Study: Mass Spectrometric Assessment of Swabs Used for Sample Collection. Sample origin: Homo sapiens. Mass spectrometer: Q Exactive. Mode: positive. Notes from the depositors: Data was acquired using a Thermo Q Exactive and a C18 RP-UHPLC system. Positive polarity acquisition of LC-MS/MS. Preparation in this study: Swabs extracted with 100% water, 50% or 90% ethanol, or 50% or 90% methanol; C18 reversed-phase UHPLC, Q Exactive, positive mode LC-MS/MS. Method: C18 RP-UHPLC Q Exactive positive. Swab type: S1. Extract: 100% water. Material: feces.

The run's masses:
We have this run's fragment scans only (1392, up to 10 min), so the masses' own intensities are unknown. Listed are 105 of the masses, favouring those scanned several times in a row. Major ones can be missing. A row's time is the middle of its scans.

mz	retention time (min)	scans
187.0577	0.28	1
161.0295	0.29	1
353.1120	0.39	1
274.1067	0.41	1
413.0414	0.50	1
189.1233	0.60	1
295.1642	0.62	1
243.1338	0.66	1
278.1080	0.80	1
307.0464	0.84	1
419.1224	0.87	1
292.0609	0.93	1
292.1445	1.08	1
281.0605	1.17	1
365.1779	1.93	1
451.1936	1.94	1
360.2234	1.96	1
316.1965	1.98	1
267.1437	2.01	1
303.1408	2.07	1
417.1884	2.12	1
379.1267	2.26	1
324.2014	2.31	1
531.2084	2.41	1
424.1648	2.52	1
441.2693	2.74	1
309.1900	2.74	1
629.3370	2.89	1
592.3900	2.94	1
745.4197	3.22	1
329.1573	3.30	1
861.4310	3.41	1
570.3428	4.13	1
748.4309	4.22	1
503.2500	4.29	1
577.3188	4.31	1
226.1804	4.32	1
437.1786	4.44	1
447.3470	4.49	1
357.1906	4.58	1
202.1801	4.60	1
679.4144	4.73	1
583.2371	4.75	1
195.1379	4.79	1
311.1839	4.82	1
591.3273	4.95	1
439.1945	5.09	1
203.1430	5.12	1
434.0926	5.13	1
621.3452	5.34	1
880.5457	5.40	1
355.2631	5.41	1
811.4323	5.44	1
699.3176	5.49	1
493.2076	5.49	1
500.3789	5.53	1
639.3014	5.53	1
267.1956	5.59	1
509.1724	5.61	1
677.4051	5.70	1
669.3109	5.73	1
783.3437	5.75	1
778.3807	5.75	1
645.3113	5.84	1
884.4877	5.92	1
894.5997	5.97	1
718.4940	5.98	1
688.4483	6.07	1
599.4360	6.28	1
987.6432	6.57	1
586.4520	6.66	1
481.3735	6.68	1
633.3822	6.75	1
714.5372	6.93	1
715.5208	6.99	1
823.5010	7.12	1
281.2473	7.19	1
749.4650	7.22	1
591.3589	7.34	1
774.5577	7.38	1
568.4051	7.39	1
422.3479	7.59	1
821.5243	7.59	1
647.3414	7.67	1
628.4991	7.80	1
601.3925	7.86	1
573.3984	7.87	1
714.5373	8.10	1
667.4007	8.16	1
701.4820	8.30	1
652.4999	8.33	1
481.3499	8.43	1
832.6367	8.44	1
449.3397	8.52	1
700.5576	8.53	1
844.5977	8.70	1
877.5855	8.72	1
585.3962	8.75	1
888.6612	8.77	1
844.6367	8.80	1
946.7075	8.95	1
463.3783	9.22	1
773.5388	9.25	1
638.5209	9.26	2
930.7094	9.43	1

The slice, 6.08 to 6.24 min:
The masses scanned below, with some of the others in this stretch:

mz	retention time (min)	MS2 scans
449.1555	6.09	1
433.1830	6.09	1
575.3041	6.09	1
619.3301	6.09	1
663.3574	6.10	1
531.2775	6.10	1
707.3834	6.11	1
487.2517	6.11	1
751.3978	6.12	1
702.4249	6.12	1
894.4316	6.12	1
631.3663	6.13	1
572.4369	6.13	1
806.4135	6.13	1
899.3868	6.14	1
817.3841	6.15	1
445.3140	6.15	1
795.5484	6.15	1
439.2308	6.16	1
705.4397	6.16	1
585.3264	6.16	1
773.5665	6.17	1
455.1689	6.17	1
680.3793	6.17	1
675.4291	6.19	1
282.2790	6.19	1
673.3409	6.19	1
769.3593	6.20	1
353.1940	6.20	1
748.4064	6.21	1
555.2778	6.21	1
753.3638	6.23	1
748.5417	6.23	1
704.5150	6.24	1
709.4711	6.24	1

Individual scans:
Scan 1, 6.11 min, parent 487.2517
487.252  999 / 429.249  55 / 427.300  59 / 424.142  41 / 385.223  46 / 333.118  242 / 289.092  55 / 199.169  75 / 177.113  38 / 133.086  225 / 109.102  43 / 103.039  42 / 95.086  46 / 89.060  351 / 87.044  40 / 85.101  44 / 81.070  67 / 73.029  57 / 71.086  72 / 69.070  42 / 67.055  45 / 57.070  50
Fragments with one fitting formula: 109.102 C8H13+, 103.039 C4H7O3+, 95.086 C7H11+, 89.060 C4H9O2+, 87.044 C4H7O2+, 85.101 C6H13+, 81.070 C6H9+, 73.029 C3H5O2+, 71.086 C5H11+, 69.070 C5H9+, 67.055 C5H7+, 57.070 C4H9+. Possible markers: 89.060 (polyethylene glycol unit). Candidate ion formulas, none certain: C22H40NaO10+ 0.21.

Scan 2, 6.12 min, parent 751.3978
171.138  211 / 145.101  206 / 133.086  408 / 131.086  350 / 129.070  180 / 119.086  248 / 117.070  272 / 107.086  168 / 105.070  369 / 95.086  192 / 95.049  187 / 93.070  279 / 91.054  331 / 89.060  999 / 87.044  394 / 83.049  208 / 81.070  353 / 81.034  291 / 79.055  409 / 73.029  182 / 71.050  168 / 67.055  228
Fragments with one fitting formula: 171.138 C10H19O2+, 145.101 C11H13+, 131.086 C10H11+, 129.070 C10H9+, 119.086 C9H11+, 117.070 C9H9+, 107.086 C8H11+, 105.070 C8H9+, 95.086 C7H11+, 95.049 C6H7O+, 93.070 C7H9+, 91.054 C7H7+, 89.060 C4H9O2+, 87.044 C4H7O2+, 83.049 C5H7O+, 81.070 C6H9+, 81.034 C5H5O+, 79.055 C6H7+, 73.029 C3H5O2+, 71.050 C4H7O+, 67.055 C5H7+. Possible markers: 91.054 (benzyl or tropylium), 89.060 (polyethylene glycol unit).

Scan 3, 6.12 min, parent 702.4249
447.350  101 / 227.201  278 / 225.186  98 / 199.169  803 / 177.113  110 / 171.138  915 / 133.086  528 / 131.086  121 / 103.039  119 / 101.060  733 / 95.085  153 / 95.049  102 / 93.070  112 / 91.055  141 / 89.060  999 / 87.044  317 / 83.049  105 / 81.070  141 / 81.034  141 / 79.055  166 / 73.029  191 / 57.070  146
Fragments with one fitting formula: 171.138 C10H19O2+, 131.086 C10H11+, 103.039 C4H7O3+, 101.060 C5H9O2+, 95.085 C7H11+, 95.049 C6H7O+, 93.070 C7H9+, 91.055 C7H7+, 89.060 C4H9O2+, 87.044 C4H7O2+, 83.049 C5H7O+, 81.070 C6H9+, 81.034 C5H5O+, 79.055 C6H7+, 73.029 C3H5O2+, 57.070 C4H9+. Possible markers: 89.060 (polyethylene glycol unit). Candidate ion formulas, none certain: C32H64NO15+ 0.09.

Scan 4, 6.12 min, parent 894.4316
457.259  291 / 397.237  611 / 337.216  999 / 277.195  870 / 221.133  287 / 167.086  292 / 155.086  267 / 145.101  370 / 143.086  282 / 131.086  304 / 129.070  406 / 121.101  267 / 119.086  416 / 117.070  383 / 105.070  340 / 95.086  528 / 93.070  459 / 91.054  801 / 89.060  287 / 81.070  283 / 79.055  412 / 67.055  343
Fragments with one fitting formula: 155.086 C12H11+, 145.101 C11H13+, 143.086 C11H11+, 131.086 C10H11+, 129.070 C10H9+, 121.101 C9H13+, 119.086 C9H11+, 117.070 C9H9+, 105.070 C8H9+, 95.086 C7H11+, 93.070 C7H9+, 91.054 C7H7+, 89.060 C4H9O2+, 81.070 C6H9+, 79.055 C6H7+, 67.055 C5H7+. Possible markers: 91.054 (benzyl or tropylium), 89.060 (polyethylene glycol unit).

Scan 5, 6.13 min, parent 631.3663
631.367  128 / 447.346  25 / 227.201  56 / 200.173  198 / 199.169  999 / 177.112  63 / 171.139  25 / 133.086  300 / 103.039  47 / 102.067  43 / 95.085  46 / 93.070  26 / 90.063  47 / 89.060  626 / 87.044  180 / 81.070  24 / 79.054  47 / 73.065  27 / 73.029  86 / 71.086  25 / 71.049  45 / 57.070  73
Best ion formula, uncertain: C30H56NaO12+. This ion alone may not settle the call. Confidence 0.79.
Peak assignments:
  57.070: C4H9+
  71.049: C4H7O+
  73.029: C3H5O2+
  79.054: C6H7+
  87.044: C4H7O2+
  89.060: C4H9O2+
  95.085: C7H11+
  103.039: C4H7O3+
  199.169: C12H23O2+
  227.201: C14H27O2+
  631.367: precursor

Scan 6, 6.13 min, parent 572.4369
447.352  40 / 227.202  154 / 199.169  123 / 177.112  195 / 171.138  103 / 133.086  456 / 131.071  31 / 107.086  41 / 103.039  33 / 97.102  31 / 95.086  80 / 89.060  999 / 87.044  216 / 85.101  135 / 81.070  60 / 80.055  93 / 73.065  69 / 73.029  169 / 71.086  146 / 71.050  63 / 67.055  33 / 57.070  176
Tentatively CCCCCCCCCCOCCOCCOCCOCCOCCOCCOCCOCCOCCO or a related isomer (C28H58O10, [M+NH4]+). Confidence 0.63. Likely class: Organooxygen compounds.
Peak assignments:
  57.070: C4H9+
  71.050: C4H7O+
  71.086: C5H11+
  73.029: C3H5O2+
  73.065: C4H9O+
  81.070: C6H9+
  85.101: C6H13+
  87.044: C4H7O2+
  89.060: C4H9O2+
  95.086: C7H11+
  107.086: C8H11+
  171.138: C10H19O2+
  199.169: C12H23O2+
  227.202: C14H27O2+

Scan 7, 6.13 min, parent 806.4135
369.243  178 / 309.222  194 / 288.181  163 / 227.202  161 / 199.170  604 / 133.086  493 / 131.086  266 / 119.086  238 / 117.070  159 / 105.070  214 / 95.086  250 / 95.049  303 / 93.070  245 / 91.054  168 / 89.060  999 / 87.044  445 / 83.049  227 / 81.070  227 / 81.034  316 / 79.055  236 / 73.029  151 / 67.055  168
Fragments with one fitting formula: 131.086 C10H11+, 119.086 C9H11+, 117.070 C9H9+, 105.070 C8H9+, 95.086 C7H11+, 95.049 C6H7O+, 93.070 C7H9+, 91.054 C7H7+, 89.060 C4H9O2+, 87.044 C4H7O2+, 83.049 C5H7O+, 81.070 C6H9+, 81.034 C5H5O+, 79.055 C6H7+, 73.029 C3H5O2+, 67.055 C5H7+. Possible markers: 91.054 (benzyl or tropylium), 89.060 (polyethylene glycol unit).

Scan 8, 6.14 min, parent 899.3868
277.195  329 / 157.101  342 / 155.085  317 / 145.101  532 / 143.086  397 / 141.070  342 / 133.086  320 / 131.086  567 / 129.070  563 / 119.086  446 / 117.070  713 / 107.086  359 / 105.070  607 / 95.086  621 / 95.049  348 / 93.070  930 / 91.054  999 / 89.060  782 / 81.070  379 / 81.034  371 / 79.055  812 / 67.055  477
Fragments with one fitting formula: 157.101 C12H13+, 155.085 C12H11+, 145.101 C11H13+, 143.086 C11H11+, 141.070 C11H9+, 131.086 C10H11+, 129.070 C10H9+, 119.086 C9H11+, 117.070 C9H9+, 107.086 C8H11+, 105.070 C8H9+, 95.086 C7H11+, 95.049 C6H7O+, 93.070 C7H9+, 91.054 C7H7+, 89.060 C4H9O2+, 81.070 C6H9+, 81.034 C5H5O+, 79.055 C6H7+, 67.055 C5H7+. Possible markers: 91.054 (benzyl or tropylium), 89.060 (polyethylene glycol unit).

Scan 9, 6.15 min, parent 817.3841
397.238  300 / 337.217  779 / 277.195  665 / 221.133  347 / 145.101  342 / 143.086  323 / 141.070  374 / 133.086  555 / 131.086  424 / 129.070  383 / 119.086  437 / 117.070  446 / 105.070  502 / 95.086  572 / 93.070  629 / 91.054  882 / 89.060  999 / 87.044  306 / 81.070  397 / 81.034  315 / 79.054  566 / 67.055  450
Fragments with one fitting formula: 145.101 C11H13+, 143.086 C11H11+, 141.070 C11H9+, 131.086 C10H11+, 129.070 C10H9+, 119.086 C9H11+, 117.070 C9H9+, 105.070 C8H9+, 95.086 C7H11+, 93.070 C7H9+, 91.054 C7H7+, 89.060 C4H9O2+, 87.044 C4H7O2+, 81.070 C6H9+, 81.034 C5H5O+, 79.054 C6H7+, 67.055 C5H7+. Possible markers: 91.054 (benzyl or tropylium), 89.060 (polyethylene glycol unit).

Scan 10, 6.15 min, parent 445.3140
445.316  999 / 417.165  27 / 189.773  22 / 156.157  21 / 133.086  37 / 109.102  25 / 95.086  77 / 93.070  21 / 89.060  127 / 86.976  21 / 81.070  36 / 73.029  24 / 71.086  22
Best ion formula, uncertain: C22H46NaO7+. This ion alone may not settle the call. Confidence 0.63.
Peak assignments:
  71.086: C5H11+
  73.029: C3H5O2+
  81.070: C6H9+
  89.060: C4H9O2+
  93.070: C7H9+
  95.086: C7H11+
  109.102: C8H13+
  445.316: precursor

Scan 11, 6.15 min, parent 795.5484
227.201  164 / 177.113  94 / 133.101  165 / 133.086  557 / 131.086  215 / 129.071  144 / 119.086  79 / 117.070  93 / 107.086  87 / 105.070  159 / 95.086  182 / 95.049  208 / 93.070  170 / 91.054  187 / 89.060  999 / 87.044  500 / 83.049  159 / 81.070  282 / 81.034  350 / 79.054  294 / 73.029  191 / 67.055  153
Fragments with one fitting formula: 131.086 C10H11+, 119.086 C9H11+, 117.070 C9H9+, 107.086 C8H11+, 105.070 C8H9+, 95.086 C7H11+, 95.049 C6H7O+, 93.070 C7H9+, 91.054 C7H7+, 89.060 C4H9O2+, 87.044 C4H7O2+, 83.049 C5H7O+, 81.070 C6H9+, 81.034 C5H5O+, 79.054 C6H7+, 73.029 C3H5O2+, 67.055 C5H7+. Possible markers: 91.054 (benzyl or tropylium), 89.060 (polyethylene glycol unit).

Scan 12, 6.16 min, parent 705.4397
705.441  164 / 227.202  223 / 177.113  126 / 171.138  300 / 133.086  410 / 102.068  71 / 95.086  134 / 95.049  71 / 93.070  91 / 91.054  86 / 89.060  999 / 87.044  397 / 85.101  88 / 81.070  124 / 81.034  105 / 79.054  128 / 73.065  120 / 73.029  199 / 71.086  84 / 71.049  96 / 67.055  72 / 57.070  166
Fragments with one fitting formula: 171.138 C10H19O2+, 95.086 C7H11+, 95.049 C6H7O+, 93.070 C7H9+, 91.054 C7H7+, 89.060 C4H9O2+, 87.044 C4H7O2+, 85.101 C6H13+, 81.070 C6H9+, 81.034 C5H5O+, 79.054 C6H7+, 73.065 C4H9O+, 73.029 C3H5O2+, 71.086 C5H11+, 71.049 C4H7O+, 67.055 C5H7+, 57.070 C4H9+. Possible markers: 89.060 (polyethylene glycol unit). Candidate ion formulas, none certain: C36H65O13+ 0.19.

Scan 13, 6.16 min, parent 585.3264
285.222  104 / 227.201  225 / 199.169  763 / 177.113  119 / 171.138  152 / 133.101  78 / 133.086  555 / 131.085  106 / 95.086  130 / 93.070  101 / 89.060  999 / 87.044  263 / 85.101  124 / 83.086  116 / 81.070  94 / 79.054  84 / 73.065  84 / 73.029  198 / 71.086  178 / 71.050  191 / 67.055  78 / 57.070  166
Candidate ion formulas, none certain: C30H49O11+ 0.88. Under C30H49O11+: assigned ions: 285.222 C20H29O+, 227.201 C14H27O2+, 199.169 C12H23O2+, 171.138 C10H19O2+, 131.085 C10H11+, 95.086 C7H11+, 93.070 C7H9+, 89.060 C4H9O2+, 87.044 C4H7O2+, 85.101 C6H13+, 83.086 C6H11+, 81.070 C6H9+, 79.054 C6H7+, 73.065 C4H9O+, 73.029 C3H5O2+, 71.086 C5H11+, 71.050 C4H7O+, 67.055 C5H7+, 57.070 C4H9+.

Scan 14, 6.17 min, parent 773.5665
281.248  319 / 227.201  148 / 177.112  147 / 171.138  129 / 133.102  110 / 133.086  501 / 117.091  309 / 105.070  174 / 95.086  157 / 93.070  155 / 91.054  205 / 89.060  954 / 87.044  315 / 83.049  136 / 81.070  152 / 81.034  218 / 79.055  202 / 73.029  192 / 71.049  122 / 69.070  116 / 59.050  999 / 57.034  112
Fragments with one fitting formula: 117.091 C6H13O2+, 105.070 C8H9+, 95.086 C7H11+, 93.070 C7H9+, 91.054 C7H7+, 89.060 C4H9O2+, 87.044 C4H7O2+, 83.049 C5H7O+, 81.070 C6H9+, 81.034 C5H5O+, 79.055 C6H7+, 73.029 C3H5O2+, 71.049 C4H7O+, 69.070 C5H9+, 59.050 C3H7O+, 57.034 C3H5O+. Possible markers: 91.054 (benzyl or tropylium), 89.060 (polyethylene glycol unit).

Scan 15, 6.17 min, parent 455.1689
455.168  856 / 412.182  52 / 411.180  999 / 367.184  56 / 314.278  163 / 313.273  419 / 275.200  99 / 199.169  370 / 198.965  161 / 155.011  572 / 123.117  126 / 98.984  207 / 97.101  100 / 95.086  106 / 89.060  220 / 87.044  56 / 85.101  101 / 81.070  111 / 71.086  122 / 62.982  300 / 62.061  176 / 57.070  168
Losses from the precursor: CO2 to 411.180. Fragments with one fitting formula: 123.117 C9H15+, 97.101 C7H13+, 95.086 C7H11+, 89.060 C4H9O2+, 87.044 C4H7O2+, 85.101 C6H13+, 81.070 C6H9+, 71.086 C5H11+, 62.061 C2H8NO+, 57.070 C4H9+. Possible markers: 89.060 (polyethylene glycol unit).

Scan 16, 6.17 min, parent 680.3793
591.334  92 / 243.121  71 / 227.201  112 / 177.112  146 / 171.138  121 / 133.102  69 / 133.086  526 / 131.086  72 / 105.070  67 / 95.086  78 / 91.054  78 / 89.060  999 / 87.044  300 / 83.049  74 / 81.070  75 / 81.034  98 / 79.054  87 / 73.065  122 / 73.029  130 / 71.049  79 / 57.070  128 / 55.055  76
Candidate ion formulas, none certain: C39H54NO9+ 0.51. Top candidate: [M+H]+ of C39H53NO9. Under C39H54NO9+: fragments: 227.201 C14H27O2+, 171.138 C10H19O2+, 131.086 C10H11+, 105.070 C8H9+, 95.086 C7H11+, 91.054 C7H7+, 87.044 C4H7O2+, 83.049 C5H7O+, 81.070 C6H9+, 81.034 C5H5O+, 79.054 C6H7+, 73.065 C4H9O+, 73.029 C3H5O2+, 71.049 C4H7O+, 57.070 C4H9+, 55.055 C4H7+.

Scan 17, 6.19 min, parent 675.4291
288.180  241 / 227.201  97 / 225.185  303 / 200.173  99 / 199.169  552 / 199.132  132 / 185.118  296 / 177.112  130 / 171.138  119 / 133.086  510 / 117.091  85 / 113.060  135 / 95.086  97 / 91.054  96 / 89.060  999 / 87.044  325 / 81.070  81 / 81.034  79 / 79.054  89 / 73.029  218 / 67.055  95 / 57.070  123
Fragments with one fitting formula: 171.138 C10H19O2+, 117.091 C6H13O2+, 113.060 C6H9O2+, 95.086 C7H11+, 91.054 C7H7+, 89.060 C4H9O2+, 87.044 C4H7O2+, 81.070 C6H9+, 81.034 C5H5O+, 79.054 C6H7+, 73.029 C3H5O2+, 67.055 C5H7+, 57.070 C4H9+. Possible markers: 89.060 (polyethylene glycol unit). Candidate ion formulas, none certain: C35H63O12+ 0.16; C34H60N4NaO8+ 0.11.

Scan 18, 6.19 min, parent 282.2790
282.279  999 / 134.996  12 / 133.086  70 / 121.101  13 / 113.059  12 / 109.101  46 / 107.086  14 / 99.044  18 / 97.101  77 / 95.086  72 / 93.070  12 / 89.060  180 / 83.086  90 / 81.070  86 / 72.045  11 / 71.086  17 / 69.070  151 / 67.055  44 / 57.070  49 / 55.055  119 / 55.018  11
Ion formula C18H36NO+; adduct and structure open. Confidence 1.00. Likely class: Fatty Acyls. Possibly formed in the source.
Peak assignments:
  55.018: C3H3O+
  55.055: C4H7+
  57.070: C4H9+
  67.055: C5H7+
  69.070: C5H9+
  71.086: C5H11+
  72.045: C3H6NO+
  81.070: C6H9+
  83.086: C6H11+
  93.070: C7H9+
  95.086: C7H11+
  97.101: C7H13+
  107.086: C8H11+
  109.101: C8H13+
  121.101: C9H13+
  282.279: precursor

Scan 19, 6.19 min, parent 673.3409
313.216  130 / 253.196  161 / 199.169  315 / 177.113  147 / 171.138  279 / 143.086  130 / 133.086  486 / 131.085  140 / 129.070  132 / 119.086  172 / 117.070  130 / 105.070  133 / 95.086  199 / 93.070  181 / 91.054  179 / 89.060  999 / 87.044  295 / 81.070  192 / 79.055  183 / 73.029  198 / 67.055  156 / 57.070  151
C33H53O14+; most likely C33H52O14 as [M+H]+. No structure assigned. This scan alone may not settle the call. Confidence 0.73.
Peak assignments:
  57.070: C4H9+
  67.055: C5H7+
  73.029: C3H5O2+
  79.055: C6H7+
  81.070: C6H9+
  87.044: C4H7O2+
  89.060: C4H9O2+
  91.054: C7H7+
  93.070: C7H9+
  95.086: C7H11+
  105.070: C8H9+
  117.070: C9H9+
  119.086: C9H11+
  129.070: C10H9+
  131.085: C10H11+
  143.086: C11H11+
  171.138: C10H19O2+
  199.169: C12H23O2+
  253.196: C19H25+
  313.216: C21H29O2+

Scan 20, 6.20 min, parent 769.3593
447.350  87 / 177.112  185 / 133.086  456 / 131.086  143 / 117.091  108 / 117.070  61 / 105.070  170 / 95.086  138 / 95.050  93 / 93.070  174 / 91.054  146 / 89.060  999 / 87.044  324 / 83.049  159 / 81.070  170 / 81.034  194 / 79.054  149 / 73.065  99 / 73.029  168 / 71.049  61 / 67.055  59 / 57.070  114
Fragments with one fitting formula: 131.086 C10H11+, 117.091 C6H13O2+, 117.070 C9H9+, 105.070 C8H9+, 95.086 C7H11+, 95.050 C6H7O+, 93.070 C7H9+, 91.054 C7H7+, 89.060 C4H9O2+, 87.044 C4H7O2+, 83.049 C5H7O+, 81.070 C6H9+, 81.034 C5H5O+, 79.054 C6H7+, 73.065 C4H9O+, 73.029 C3H5O2+, 71.049 C4H7O+, 67.055 C5H7+, 57.070 C4H9+. Possible markers: 89.060 (polyethylene glycol unit).

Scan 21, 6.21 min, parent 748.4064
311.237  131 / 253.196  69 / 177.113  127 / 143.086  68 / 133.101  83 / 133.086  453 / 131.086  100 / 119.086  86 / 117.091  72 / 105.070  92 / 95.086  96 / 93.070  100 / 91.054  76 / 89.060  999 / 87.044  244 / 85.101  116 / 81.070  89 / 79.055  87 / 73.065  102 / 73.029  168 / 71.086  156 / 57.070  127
Fragments with one fitting formula: 143.086 C11H11+, 131.086 C10H11+, 119.086 C9H11+, 117.091 C6H13O2+, 105.070 C8H9+, 95.086 C7H11+, 93.070 C7H9+, 91.054 C7H7+, 89.060 C4H9O2+, 87.044 C4H7O2+, 85.101 C6H13+, 81.070 C6H9+, 79.055 C6H7+, 73.065 C4H9O+, 73.029 C3H5O2+, 71.086 C5H11+, 57.070 C4H9+. Possible markers: 89.060 (polyethylene glycol unit). Candidate ion formulas, none certain: C43H58NO10+ 0.24.

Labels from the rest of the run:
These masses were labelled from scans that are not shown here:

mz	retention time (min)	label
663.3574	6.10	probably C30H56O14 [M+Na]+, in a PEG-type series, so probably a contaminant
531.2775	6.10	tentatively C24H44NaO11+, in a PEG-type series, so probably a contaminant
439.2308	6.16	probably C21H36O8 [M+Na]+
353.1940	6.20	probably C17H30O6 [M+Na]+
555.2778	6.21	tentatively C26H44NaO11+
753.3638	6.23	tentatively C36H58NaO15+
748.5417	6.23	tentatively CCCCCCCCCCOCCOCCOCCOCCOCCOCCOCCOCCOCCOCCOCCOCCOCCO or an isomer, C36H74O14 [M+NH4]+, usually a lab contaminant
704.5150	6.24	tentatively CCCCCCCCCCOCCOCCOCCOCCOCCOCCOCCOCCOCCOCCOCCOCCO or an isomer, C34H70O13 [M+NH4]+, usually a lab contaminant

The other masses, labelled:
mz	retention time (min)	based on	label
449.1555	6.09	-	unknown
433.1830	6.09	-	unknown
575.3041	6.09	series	probably a PEG-type polymer or detergent, one of a series with steps of C2H4O
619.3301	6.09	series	probably a PEG-type polymer or detergent, one of a series with steps of C2H4O
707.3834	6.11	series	probably a PEG-type polymer or detergent, one of a series with steps of C2H4O
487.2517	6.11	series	probably a PEG-type polymer or detergent, one of a series with steps of C2H4O
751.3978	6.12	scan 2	unknown
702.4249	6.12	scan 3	unknown
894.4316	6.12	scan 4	unknown
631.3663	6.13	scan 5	tentatively C30H56NaO12+
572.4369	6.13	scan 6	tentatively CCCCCCCCCCOCCOCCOCCOCCOCCOCCOCCOCCOCCO or an isomer, C28H58O10 [M+NH4]+, usually a lab contaminant
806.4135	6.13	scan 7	unknown
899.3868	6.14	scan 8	unknown
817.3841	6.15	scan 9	unknown
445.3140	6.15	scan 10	tentatively C22H46NaO7+
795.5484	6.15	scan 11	unknown
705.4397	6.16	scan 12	unknown
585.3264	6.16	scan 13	unknown
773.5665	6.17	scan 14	unknown
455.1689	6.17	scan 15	unknown
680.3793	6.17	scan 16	unknown
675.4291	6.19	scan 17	unknown
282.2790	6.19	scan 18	C18H36NO+
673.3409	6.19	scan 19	probably C33H52O14 [M+H]+
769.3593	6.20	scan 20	unknown
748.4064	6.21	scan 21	unknown
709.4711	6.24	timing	probably [M+Na]+ of the molecule that gives 704.5150 (C34H70O13), usually a lab contaminant

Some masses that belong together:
- At 6.24 min, 2 masses probably come from one molecule, tentatively CCCCCCCCCCOCCOCCOCCOCCOCCOCCOCCOCCOCCOCCOCCOCCO or an isomer (C34H70O13), usually a lab contaminant: 704.5150 [M+NH4]+ and 709.4711 [M+Na]+.